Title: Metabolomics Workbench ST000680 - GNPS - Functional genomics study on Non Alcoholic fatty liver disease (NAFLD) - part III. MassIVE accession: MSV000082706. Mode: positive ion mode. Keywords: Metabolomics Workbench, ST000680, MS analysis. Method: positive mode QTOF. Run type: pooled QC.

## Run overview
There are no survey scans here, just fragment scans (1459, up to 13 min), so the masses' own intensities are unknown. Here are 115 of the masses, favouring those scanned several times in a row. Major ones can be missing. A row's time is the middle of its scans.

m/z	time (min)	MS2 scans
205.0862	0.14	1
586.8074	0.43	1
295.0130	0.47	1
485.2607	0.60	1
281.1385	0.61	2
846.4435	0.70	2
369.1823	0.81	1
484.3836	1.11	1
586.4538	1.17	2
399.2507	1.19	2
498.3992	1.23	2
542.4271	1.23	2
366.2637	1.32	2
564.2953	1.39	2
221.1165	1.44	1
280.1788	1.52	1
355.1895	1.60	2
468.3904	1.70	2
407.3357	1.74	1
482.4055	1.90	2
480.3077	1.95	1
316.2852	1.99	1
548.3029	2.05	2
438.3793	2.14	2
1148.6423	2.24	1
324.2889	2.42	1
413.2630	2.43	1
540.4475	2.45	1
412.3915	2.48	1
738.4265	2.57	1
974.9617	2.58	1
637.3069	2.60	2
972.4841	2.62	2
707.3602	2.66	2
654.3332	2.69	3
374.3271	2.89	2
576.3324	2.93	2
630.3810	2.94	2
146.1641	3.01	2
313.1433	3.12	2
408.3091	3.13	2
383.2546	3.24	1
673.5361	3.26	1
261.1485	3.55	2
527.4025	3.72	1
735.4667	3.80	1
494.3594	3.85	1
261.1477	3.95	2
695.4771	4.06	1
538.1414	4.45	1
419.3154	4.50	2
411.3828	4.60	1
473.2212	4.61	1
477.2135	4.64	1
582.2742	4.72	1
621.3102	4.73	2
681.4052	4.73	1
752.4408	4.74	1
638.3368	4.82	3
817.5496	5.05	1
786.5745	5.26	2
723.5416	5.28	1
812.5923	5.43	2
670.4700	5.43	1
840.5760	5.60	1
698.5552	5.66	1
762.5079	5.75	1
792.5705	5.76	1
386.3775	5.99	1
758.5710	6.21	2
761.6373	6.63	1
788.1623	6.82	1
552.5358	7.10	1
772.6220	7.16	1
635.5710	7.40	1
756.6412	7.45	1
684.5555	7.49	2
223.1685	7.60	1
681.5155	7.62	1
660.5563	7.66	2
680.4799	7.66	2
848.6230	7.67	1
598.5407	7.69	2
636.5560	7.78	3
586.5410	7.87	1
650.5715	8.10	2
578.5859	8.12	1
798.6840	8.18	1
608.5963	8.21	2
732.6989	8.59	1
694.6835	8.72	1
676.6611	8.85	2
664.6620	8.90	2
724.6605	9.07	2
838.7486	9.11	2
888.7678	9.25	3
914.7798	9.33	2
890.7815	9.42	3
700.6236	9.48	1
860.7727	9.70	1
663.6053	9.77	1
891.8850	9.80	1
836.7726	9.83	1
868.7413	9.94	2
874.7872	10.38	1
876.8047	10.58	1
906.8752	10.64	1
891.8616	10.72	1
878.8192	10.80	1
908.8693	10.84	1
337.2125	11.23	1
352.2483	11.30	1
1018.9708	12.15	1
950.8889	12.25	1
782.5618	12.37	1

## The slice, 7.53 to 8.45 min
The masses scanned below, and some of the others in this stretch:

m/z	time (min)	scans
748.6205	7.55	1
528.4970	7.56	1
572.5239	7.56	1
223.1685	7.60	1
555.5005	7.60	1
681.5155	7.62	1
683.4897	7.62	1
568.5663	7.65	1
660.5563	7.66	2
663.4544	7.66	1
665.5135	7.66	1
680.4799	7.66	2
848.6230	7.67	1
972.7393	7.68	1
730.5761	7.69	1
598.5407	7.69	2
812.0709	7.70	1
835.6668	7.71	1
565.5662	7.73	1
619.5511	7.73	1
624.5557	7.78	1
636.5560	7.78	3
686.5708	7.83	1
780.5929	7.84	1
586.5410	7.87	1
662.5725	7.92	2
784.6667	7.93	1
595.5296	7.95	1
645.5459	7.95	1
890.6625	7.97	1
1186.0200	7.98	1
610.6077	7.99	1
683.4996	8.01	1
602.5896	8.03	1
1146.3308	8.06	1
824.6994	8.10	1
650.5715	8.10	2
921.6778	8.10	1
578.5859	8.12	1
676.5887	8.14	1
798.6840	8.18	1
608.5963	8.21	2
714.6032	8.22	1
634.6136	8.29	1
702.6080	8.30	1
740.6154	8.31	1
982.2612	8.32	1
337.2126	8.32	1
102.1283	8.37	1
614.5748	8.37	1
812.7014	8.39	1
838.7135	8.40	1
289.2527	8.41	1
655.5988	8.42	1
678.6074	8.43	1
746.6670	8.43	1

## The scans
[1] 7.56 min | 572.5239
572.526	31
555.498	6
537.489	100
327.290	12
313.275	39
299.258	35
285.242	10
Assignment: Lipid: DG 15:0_16:0 (C34H66O5, [M+NH4]+).
Peak assignments:
m/z 285.242 C17H33O3+
m/z 299.258 C18H35O3+
m/z 313.275 C19H37O3+
m/z 327.290 C20H39O3+
m/z 537.489 C34H65O4+ (loss of H2O + NH3)
m/z 555.498 C34H67O5+ (loss of NH3)
m/z 572.526 precursor

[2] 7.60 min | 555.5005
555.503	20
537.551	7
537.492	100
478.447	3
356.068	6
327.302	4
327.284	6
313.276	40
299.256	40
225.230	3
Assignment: Comes out with scan 1, and the two masses fit one molecule, C34H66O5, as [M+NH4]+ there and [M+H]+ here. That would make the ion C34H67O5+.
Peak assignments:
m/z 313.276 C19H37O3+
m/z 537.492 C34H65O4+ (loss of H2O)
m/z 555.503 precursor

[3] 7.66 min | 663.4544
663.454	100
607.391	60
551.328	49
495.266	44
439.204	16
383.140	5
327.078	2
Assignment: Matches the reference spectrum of Tris(2,4-di-tert-butylphenyl)phosphate. Formula C42H63O4P, ion [M+H]+, structure CC(C)(C)c1ccc(OP(=O)(Oc2ccc(C(C)(C)C)cc2C(C)(C)C)Oc2ccc(C(C)(C)C)cc2C(C)(C)C)c(C(C)(C)C)c1.
Peak assignments:
m/z 383.140 C22H24O4P+
m/z 439.204 C26H32O4P+
m/z 495.266 C30H40O4P+
m/z 551.328 C34H48O4P+
m/z 607.391 C38H56O4P+ (loss of C4H8)
m/z 663.454 precursor

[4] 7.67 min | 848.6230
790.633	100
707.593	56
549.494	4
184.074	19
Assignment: Best ion formula, uncertain: C49H87NO8P+.

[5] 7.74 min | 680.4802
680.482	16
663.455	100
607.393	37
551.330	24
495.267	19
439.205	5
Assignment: Elutes with scan 3, and the two masses fit one molecule, C42H63O4P, as [M+H]+ there and [M+NH4]+ here. [M+NH4]+ of C42H63O4P, probably Tris(2,4-di-tert-butylphenyl)phosphate, CC(C)(C)c1ccc(OP(=O)(Oc2ccc(C(C)(C)C)cc2C(C)(C)C)Oc2ccc(C(C)(C)C)cc2C(C)(C)C)c(C(C)(C)C)c1. (p = 0.73). Likely class: Organic phosphoric acids and derivatives.
Ranked candidates for C42H63O4P [M+NH4]+:
Tris(2,4-di-tert-butylphenyl)phosphate, CC(C)(C)c1ccc(OP(=O)(Oc2ccc(C(C)(C)C)cc2C(C)(C)C)Oc2ccc(C(C)(C)C)cc2C(C)(C)C)c(C(C)(C)C)c1 73%
tris(3,5-ditert-butylphenyl) phosphate, CC(C)(C)c1cc(OP(=O)(Oc2cc(C(C)(C)C)cc(C(C)(C)C)c2)Oc2cc(C(C)(C)C)cc(C(C)(C)C)c2)cc(C(C)(C)C)c1 4%
other 23%
Peak assignments:
m/z 439.205 C26H32O4P+
m/z 495.267 C30H40O4P+
m/z 551.330 C34H48O4P+
m/z 607.393 C38H56O4P+ (loss of C4H11N)
m/z 663.455 C42H64O4P+ (loss of NH3)
m/z 680.482 precursor

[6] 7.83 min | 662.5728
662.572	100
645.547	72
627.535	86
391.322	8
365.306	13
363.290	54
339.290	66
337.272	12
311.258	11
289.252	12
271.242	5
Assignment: Lipid: DG 18:1_20:3 (C41H72O5, [M+NH4]+).
Peak assignments:
m/z 271.242 C20H31+
m/z 289.252 C20H33O+
m/z 311.258 C19H35O3+
m/z 337.272 C21H37O3+
m/z 339.290 C21H39O3+
m/z 363.290 C23H39O3+
m/z 365.306 C23H41O3+
m/z 391.322 C25H43O3+
m/z 627.535 C41H71O4+ (loss of H2O + NH3)
m/z 645.547 C41H73O5+ (loss of NH3)
m/z 662.572 precursor

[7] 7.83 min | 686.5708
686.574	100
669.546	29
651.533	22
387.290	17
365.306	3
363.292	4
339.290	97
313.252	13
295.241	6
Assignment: Level 3: DG 18:1_22:5 | C43H72O5 | [M+NH4]+.
Peak assignments:
m/z 295.241 C22H31+
m/z 313.252 C22H33O+
m/z 339.290 C21H39O3+
m/z 363.292 C23H39O3+
m/z 387.290 C25H39O3+
m/z 651.533 C43H71O4+ (loss of H2O + NH3)
m/z 669.546 C43H73O5+ (loss of NH3)
m/z 686.574 precursor

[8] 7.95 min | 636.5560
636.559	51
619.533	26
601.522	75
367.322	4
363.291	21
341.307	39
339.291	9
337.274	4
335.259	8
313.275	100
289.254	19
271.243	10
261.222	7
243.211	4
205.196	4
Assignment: Lipid: DG 36:3 (C39H70O5, [M+NH4]+).
Peak assignments:
m/z 205.196 C15H25+
m/z 261.222 C18H29O+
m/z 271.243 C20H31+
m/z 289.254 C20H33O+
m/z 313.275 C19H37O3+
m/z 335.259 C21H35O3+
m/z 339.291 C21H39O3+
m/z 341.307 C21H41O3+
m/z 363.291 C23H39O3+
m/z 601.522 C39H69O4+ (loss of H2O + NH3)
m/z 619.533 C39H71O5+ (loss of NH3)
m/z 636.559 precursor

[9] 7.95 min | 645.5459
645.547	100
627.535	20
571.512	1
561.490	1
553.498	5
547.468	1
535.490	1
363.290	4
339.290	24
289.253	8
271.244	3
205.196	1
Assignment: Appears at about the same time as scan 6, and together they fit one molecule, C41H72O5, as [M+NH4]+ there and [M+H]+ here. So this ion is probably C41H73O5+.
Peak assignments:
m/z 271.244 C20H31+
m/z 289.253 C20H33O+
m/z 339.290 C21H39O3+
m/z 363.290 C23H39O3+
m/z 535.490 C38H63O+
m/z 553.498 C38H65O2+ (loss of C3H8O3)
m/z 627.535 C41H71O4+ (loss of H2O)
m/z 645.547 precursor

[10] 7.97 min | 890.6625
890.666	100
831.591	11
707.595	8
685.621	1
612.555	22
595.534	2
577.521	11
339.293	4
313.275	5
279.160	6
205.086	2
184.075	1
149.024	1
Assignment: Likely formula C50H94NO8P ([M+Na]+, ion C50H94NNaO8P+). (p = 0.91).
Peak assignments:
m/z 149.024 C8H5O3+
m/z 205.086 C12H13O3+
m/z 279.160 C16H23O4+
m/z 313.275 C19H37O3+
m/z 339.293 C24H37N+•
m/z 612.555 C37H74NO5+
m/z 831.591 C47H85NaO8P+ (loss of C3H9N)
m/z 890.666 precursor

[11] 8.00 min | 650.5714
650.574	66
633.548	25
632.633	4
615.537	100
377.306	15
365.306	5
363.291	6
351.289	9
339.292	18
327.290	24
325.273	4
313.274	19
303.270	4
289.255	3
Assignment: Likely formula C40H72O5 ([M+NH4]+, ion C40H76NO5+). (p = 1.00). Likely class: Glycerolipids.
Peak assignments:
m/z 303.270 C21H35O+
m/z 313.274 C19H37O3+
m/z 325.273 C20H37O3+
m/z 327.290 C20H39O3+
m/z 351.289 C22H39O3+
m/z 363.291 C23H39O3+
m/z 365.306 C23H41O3+
m/z 377.306 C24H41O3+
m/z 615.537 C40H71O4+ (loss of H2O + NH3)
m/z 633.548 C40H73O5+ (loss of NH3)
m/z 650.574 precursor

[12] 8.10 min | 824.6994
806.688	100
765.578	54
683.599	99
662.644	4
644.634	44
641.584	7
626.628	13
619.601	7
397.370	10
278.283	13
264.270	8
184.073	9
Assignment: Likely formula C49H93NO8 ([M+H]+, ion C49H94NO8+). (p = 0.93).
Peak assignments:
m/z 264.270 C18H34N+
m/z 278.283 C19H36N+
m/z 619.601 C41H79O3+
m/z 626.628 C43H80NO+
m/z 644.634 C43H82NO2+
m/z 806.688 C49H92NO7+ (loss of H2O)

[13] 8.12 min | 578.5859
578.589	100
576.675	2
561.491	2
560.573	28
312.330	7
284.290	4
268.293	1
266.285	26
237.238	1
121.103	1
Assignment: Ion formula C38H76NO2+; adduct and structure open. (p = 1.00).
Peak assignments:
m/z 266.285 C18H36N+
m/z 560.573 C38H74NO+ (loss of H2O)
m/z 578.589 precursor

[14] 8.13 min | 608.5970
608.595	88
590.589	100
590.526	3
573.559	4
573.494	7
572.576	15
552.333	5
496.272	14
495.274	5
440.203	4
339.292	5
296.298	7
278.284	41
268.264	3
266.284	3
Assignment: Likely formula C39H77NO3 ([M+H]+, ion C39H78NO3+). (p = 0.84). Likely class: Sphingolipids.
Peak assignments:
m/z 278.284 C19H36N+
m/z 339.292 C21H39O3+
m/z 572.576 C39H74NO+ (loss of 2 H2O)
m/z 573.559 C39H73O2+ (loss of H2O + NH3)
m/z 590.589 C39H76NO2+ (loss of H2O)
m/z 608.595 precursor

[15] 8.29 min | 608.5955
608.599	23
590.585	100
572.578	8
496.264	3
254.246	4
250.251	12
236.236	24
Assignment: A weak lead: Cer 39:1;O2, C39H77NO3, [M+H]+. (p = 0.62).
Peak assignments:
m/z 236.236 C16H30N+
m/z 572.578 C39H74NO+ (loss of 2 H2O)
m/z 590.585 C39H76NO2+ (loss of H2O)
m/z 608.599 precursor

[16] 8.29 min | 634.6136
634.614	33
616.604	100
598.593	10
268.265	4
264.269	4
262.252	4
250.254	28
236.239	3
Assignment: Likely formula C41H79NO3 ([M+H]+, ion C41H80NO3+). (p = 0.99). Likely class: Sphingolipids.
Peak assignments:
m/z 250.254 C17H32N+
m/z 262.252 C18H32N+
m/z 598.593 C41H76NO+ (loss of 2 H2O)
m/z 616.604 C41H78NO2+ (loss of H2O)
m/z 634.614 precursor

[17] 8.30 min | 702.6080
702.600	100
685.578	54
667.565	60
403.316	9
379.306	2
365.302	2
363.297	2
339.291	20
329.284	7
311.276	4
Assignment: Best ion formula, uncertain: C44H80NO5+.
Peak assignments:
m/z 329.284 C23H37O+
m/z 339.291 C21H39O3+
m/z 667.565 C44H75O4+ (loss of H2O + NH3)
m/z 685.578 C44H77O5+ (loss of NH3)
m/z 702.600 precursor

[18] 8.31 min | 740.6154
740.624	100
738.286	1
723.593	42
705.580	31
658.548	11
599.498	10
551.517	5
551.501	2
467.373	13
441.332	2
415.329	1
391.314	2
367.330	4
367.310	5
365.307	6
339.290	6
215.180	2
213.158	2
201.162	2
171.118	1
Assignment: Best ion formula, uncertain: C47H82NO5+.
Peak assignments:
m/z 215.180 C16H23+
m/z 339.290 C21H39O3+
m/z 467.373 C28H51O5+
m/z 551.501 C35H67O4+
m/z 551.517 C39H67O+
m/z 705.580 C47H77O4+ (loss of H2O + NH3)
m/z 723.593 C47H79O5+ (loss of NH3)
m/z 740.624 precursor

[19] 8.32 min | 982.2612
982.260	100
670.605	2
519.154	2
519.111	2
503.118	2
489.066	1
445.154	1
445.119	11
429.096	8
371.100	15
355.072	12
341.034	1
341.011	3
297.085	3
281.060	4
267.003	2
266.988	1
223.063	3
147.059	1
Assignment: Likely siloxane background ion. (p = 0.95)

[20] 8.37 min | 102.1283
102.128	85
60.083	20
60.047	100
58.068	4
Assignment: Best ion formula, uncertain: C6H16N+.

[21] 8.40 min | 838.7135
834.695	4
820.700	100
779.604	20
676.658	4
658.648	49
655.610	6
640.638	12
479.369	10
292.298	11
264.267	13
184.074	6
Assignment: Likely formula C50H95NO8 ([M+H]+, ion C50H96NO8+). (p = 0.96). Likely class: Sphingolipids.
Peak assignments:
m/z 264.267 C18H34N+
m/z 292.298 C20H38N+
m/z 640.638 C44H82NO+
m/z 658.648 C44H84NO2+
m/z 676.658 C44H86NO3+
m/z 820.700 C50H94NO7+ (loss of H2O)

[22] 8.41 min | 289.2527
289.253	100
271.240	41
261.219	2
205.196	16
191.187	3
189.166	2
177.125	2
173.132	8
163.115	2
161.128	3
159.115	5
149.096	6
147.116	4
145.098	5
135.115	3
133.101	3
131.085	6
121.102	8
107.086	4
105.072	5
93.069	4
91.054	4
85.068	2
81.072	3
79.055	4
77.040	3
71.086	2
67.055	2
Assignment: Ion formula C20H33O+; adduct and structure open.

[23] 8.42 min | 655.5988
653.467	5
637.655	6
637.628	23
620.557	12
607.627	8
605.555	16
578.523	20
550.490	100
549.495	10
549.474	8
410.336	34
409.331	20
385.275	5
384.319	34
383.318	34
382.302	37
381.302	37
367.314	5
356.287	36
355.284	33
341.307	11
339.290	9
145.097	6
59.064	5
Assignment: Best ion formula, uncertain: C39H79N2O5+. This ion alone may not settle the call.

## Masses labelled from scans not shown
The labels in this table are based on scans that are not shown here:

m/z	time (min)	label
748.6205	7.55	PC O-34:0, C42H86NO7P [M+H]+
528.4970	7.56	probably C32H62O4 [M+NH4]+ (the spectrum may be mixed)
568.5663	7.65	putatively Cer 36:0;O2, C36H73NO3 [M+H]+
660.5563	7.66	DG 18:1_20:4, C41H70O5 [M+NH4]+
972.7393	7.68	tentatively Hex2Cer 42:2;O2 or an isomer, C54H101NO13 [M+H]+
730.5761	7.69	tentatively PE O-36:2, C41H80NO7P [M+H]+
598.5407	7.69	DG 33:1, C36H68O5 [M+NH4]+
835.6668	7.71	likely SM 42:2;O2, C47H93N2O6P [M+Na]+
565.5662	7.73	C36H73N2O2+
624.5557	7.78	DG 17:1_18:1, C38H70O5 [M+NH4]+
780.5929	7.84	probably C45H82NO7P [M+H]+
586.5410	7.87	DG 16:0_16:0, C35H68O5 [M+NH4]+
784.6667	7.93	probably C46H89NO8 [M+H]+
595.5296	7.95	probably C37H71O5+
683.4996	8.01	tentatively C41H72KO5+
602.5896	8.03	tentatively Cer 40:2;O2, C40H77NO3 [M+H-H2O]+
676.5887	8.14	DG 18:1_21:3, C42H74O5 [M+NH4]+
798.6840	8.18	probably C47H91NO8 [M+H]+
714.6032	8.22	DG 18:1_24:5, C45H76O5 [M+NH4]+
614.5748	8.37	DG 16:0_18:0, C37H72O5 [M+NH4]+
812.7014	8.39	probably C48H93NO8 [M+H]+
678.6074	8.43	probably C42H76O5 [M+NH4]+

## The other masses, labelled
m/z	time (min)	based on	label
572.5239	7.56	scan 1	DG 15:0_16:0, C34H66O5 [M+NH4]+
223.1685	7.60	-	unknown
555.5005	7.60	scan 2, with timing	probably [M+H]+ of the molecule that gives 572.5239 (DG 15:0_16:0)
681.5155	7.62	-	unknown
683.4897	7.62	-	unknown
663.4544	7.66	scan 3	putatively Tris(2,4-di-tert-butylphenyl)phosphate, C42H63O4P [M+H]+, usually a lab contaminant
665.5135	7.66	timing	probably [M+Na]+ of the molecule that gives 660.5563 (DG 18:1_20:4)
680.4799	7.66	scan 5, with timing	probably [M+NH4]+ of the molecule that gives 663.4544 (putatively Tris(2,4-di-tert-butylphenyl)phosphate), usually a lab contaminant
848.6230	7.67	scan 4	tentatively C49H87NO8P+
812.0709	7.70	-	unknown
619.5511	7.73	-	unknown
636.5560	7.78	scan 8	DG 36:3, C39H70O5 [M+NH4]+
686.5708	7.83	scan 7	DG 18:1_22:5, C43H72O5 [M+NH4]+
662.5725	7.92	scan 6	DG 18:1_20:3, C41H72O5 [M+NH4]+
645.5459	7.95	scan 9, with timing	probably [M+H]+ of the molecule that gives 662.5725 (DG 18:1_20:3)
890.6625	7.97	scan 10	probably C50H94NO8P [M+Na]+
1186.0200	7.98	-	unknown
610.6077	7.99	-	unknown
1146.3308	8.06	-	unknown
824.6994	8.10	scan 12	probably C49H93NO8 [M+H]+
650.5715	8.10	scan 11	probably C40H72O5 [M+NH4]+
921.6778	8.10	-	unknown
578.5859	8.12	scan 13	C38H76NO2+
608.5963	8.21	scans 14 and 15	tentatively Cer 39:1;O2, C39H77NO3 [M+H]+
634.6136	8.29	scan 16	probably C41H79NO3 [M+H]+
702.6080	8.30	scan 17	tentatively C44H80NO5+
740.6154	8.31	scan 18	tentatively C47H82NO5+
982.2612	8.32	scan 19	probably a siloxane background ion
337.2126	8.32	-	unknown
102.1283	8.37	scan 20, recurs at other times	tentatively C6H16N+ (perhaps background, or a peak's tail)
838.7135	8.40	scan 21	probably C50H95NO8 [M+H]+
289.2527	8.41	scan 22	probably C20H33O+
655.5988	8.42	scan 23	tentatively C39H79N2O5+
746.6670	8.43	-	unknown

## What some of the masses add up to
- At 7.56 min, 2 masses probably come from one molecule, DG 15:0_16:0 (C34H66O5): 572.5239 [M+NH4]+ and 555.5005 [M+H]+.
- At 7.66 min, 2 masses probably come from one molecule, DG 18:1_20:4 (C41H70O5): 660.5563 [M+NH4]+ and 665.5135 [M+Na]+.
- At 7.66 min, 2 masses probably come from one molecule, putatively Tris(2,4-di-tert-butylphenyl)phosphate (C42H63O4P), usually a lab contaminant: 663.4544 [M+H]+ and 680.4799 [M+NH4]+.
- At 7.92 min, 2 masses probably come from one molecule, DG 18:1_20:3 (C41H72O5): 662.5725 [M+NH4]+ and 645.5459 [M+H]+.